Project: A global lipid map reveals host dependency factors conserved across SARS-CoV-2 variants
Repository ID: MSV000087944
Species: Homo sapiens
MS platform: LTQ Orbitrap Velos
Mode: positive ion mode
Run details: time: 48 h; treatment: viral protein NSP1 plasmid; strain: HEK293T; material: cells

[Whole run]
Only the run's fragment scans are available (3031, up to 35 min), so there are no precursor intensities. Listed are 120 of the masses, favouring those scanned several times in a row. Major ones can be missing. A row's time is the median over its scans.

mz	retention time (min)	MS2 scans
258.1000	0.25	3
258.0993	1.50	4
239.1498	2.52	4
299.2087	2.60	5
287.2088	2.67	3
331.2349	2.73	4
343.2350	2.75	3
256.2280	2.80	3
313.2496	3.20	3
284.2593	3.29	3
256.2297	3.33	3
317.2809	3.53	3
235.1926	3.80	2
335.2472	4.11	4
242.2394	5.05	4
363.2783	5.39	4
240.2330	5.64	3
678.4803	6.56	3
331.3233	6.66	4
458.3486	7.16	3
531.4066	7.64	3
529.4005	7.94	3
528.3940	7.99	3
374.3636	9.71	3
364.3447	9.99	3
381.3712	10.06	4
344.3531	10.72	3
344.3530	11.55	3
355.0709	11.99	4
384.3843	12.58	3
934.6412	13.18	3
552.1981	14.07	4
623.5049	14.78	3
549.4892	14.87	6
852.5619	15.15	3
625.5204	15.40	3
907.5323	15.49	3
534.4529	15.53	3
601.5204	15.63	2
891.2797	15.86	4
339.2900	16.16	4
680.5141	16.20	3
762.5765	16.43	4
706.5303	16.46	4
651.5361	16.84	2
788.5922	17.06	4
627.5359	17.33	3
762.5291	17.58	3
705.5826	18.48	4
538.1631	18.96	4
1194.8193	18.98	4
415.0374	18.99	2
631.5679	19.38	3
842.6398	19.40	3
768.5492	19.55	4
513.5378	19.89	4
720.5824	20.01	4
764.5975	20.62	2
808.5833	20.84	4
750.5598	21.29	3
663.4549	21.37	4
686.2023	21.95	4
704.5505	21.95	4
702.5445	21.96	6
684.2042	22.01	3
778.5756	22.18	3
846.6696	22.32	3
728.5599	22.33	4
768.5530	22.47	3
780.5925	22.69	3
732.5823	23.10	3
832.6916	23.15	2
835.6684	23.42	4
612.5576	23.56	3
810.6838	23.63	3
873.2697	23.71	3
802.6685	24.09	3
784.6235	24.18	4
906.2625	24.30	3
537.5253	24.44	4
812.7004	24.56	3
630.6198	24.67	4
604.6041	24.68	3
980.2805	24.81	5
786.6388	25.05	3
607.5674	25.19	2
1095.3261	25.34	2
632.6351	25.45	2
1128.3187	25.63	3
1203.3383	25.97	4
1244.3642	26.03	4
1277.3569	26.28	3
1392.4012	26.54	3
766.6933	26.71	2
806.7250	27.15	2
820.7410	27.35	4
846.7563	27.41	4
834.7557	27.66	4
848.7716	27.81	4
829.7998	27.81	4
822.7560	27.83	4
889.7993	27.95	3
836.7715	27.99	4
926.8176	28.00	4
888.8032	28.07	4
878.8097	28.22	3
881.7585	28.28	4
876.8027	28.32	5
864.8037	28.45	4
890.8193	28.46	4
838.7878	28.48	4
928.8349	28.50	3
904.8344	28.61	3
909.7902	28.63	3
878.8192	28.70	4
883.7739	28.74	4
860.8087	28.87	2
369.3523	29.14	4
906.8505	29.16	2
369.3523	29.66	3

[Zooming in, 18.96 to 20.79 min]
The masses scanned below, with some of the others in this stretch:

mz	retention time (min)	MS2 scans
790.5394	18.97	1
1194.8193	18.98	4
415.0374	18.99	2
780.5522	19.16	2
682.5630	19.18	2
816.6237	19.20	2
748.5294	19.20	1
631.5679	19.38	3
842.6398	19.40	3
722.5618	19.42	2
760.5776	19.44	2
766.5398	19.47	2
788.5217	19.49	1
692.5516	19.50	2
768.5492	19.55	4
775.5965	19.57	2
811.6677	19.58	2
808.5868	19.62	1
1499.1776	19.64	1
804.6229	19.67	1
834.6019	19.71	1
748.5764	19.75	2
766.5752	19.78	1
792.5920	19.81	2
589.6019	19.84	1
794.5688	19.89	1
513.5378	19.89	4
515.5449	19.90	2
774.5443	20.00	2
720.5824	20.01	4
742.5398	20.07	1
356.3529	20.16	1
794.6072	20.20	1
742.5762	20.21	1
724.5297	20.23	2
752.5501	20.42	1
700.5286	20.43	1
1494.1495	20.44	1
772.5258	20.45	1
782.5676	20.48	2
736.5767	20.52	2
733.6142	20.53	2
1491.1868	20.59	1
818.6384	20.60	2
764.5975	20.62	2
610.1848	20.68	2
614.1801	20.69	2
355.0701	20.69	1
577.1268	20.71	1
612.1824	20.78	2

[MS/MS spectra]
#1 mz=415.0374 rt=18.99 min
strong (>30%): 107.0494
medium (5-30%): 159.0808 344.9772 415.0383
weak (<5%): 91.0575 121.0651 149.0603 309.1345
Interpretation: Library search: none. Formula candidates: C13H19O11S2+ 0.38. By mass alone: 107.0494 C7H7O+.

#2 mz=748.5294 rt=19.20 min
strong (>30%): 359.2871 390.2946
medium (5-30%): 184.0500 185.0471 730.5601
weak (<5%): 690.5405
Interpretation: Ion formula probably C43H75NO7P+. This scan alone may not settle the call.

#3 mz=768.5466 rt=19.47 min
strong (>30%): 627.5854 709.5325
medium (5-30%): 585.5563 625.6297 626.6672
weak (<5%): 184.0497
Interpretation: Ion formula probably C43H77NO8P+. The selected precursor is its M+2 isotope peak.

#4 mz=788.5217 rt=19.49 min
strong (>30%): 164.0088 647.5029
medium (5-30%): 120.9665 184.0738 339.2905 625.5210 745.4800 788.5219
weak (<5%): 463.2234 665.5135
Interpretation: Ion formula probably C43H76NNaO8P+. Estimated probability 0.84. Class: Glycerophospholipids.
Assigned peaks: 788.5219: precursor; 745.4800: C41H71NaO8P+ (C2H5N lost); 625.5210: C41H69O4+; 339.2905: C21H39O3+; 164.0088: C2H8NNaO4P+

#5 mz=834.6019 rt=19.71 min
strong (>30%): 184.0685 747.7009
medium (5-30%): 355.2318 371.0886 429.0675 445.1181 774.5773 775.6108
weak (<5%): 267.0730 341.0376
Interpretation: Ion formula C48H85NO8P+; adduct and structure open. Much of the strong signal is not assigned to this ion.

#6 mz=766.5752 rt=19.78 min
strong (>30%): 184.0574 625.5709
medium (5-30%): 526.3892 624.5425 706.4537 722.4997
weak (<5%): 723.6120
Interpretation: Ion formula probably C44H81NO7P+. This scan alone may not settle the call.

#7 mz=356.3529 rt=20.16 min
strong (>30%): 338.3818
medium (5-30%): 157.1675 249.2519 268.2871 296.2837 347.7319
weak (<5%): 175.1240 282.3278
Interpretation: Ion formula C22H46NO2+; adduct and structure open. Much of the strong signal is not assigned to this ion.

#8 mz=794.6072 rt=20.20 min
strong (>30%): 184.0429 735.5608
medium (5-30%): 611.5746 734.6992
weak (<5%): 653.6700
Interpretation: Ion formula probably C46H85NO7P+. This scan alone may not settle the call.

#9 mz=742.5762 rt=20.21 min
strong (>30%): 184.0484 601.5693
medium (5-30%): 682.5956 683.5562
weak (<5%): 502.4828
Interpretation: Ion formula probably C42H81NO7P+. This scan alone may not settle the call. Estimated probability 0.76.
Assigned peaks: 601.5693: C37H78O3P+; 502.4828: C30H64NO4+

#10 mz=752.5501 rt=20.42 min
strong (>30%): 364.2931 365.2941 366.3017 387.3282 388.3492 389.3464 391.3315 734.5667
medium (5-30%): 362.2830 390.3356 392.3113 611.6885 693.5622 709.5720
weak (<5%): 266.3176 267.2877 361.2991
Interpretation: Ion formula probably C43H77NO7P+. The selected precursor is its M+2 isotope peak.

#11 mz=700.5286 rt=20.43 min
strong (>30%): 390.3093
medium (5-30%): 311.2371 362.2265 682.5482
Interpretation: Ion formula probably C39H75NO7P+. This scan alone may not settle the call.

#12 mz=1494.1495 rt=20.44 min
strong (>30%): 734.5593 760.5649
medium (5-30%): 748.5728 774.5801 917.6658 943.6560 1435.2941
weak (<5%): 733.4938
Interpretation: Ion formula probably C80H164N2NaO16P2+. Another ion of the same compound would help confirm this. Much of the strong signal is not assigned to this ion.

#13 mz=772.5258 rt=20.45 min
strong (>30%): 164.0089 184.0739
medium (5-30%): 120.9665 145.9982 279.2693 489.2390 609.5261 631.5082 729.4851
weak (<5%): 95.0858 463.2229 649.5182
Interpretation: Ion formula probably C43H76NNaO7P+. Estimated probability 0.76. Class: Glycerophospholipids.
Assigned peaks: 729.4851: C41H71NaO7P+ (C2H5N lost); 609.5261: C41H69O3+; 489.2390: C25H39NaO6P+; 279.2693: C19H35O+; 164.0089: C2H8NNaO4P+; 145.9982: C2H6NNaO3P+

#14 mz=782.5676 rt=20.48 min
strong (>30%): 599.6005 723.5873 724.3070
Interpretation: Ion formula probably C42H82NNaO8P+. This scan alone may not settle the call. Much of the strong signal is not assigned to this ion.

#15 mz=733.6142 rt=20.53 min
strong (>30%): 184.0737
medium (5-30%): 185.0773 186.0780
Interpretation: Ion formula probably C41H84N2O6P+. The selected precursor is its M+2 isotope peak. Estimated probability 0.75.

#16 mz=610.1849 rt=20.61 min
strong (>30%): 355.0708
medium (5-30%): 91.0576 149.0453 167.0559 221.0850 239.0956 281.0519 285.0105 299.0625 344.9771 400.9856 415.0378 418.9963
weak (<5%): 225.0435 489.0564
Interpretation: Likely siloxane background ion. Estimated probability 0.95.

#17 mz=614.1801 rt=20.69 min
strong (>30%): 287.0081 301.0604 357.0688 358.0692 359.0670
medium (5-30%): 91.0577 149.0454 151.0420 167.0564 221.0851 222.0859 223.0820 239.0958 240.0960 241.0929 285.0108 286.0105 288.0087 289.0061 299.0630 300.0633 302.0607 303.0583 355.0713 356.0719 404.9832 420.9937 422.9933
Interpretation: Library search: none. No confident formula. By mass alone: 167.0564 C6H7N4O2+.

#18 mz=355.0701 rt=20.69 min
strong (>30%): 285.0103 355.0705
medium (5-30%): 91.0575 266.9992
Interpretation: Likely siloxane background ion. Estimated probability 0.95.

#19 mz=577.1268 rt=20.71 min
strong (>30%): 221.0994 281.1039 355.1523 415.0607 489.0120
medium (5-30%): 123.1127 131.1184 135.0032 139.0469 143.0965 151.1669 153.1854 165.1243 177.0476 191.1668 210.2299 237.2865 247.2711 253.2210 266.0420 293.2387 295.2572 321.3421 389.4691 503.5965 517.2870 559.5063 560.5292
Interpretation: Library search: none. No confident formula. By mass alone: 165.1243 C6H17N2O3+, 131.1184 C6H15N2O+.

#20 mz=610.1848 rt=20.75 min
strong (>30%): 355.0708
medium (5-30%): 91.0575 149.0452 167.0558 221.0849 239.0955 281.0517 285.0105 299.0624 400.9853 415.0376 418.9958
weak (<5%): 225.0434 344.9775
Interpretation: Likely siloxane background ion. Estimated probability 0.95.

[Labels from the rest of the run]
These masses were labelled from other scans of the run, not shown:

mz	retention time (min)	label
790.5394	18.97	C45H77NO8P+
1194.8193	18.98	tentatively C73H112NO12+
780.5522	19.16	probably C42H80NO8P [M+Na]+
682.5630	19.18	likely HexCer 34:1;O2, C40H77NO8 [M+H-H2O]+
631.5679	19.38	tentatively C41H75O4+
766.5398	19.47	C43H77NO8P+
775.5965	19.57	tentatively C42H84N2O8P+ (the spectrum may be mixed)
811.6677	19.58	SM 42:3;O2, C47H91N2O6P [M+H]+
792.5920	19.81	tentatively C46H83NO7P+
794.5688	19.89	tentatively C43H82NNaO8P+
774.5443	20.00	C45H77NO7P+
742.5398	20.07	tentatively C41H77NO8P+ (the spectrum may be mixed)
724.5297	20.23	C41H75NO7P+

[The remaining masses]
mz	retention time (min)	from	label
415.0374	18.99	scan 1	unknown
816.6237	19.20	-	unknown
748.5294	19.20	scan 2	tentatively C43H75NO7P+
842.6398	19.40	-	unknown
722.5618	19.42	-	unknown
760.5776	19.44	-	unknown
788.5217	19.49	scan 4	tentatively C43H76NNaO8P+
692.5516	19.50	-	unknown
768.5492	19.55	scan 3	perhaps an isotope peak of C43H77NO8P+
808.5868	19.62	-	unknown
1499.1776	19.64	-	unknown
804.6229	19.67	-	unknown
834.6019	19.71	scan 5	probably C48H85NO8P+ (the spectrum may be mixed)
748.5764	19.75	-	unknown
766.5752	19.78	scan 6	tentatively C44H81NO7P+
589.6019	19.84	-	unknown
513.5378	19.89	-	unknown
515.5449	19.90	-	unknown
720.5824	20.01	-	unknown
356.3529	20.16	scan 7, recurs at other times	probably C22H46NO2+ (the spectrum may be mixed) (perhaps background, or a peak's tail)
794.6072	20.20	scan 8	tentatively C46H85NO7P+
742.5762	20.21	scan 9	tentatively C42H81NO7P+
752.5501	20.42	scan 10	perhaps an isotope peak of C43H77NO7P+
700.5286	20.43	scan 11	tentatively C39H75NO7P+
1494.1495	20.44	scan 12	tentatively C80H164N2NaO16P2+ (the spectrum may be mixed)
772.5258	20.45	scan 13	tentatively C43H76NNaO7P+
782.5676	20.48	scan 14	tentatively C42H82NNaO8P+ (the spectrum may be mixed)
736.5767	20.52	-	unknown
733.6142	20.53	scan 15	perhaps an isotope peak of C41H84N2O6P+
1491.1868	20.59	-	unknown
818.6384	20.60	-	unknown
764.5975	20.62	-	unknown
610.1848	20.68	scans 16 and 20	probably a siloxane background ion
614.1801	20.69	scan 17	unknown
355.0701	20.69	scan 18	probably a siloxane background ion
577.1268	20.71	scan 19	unknown
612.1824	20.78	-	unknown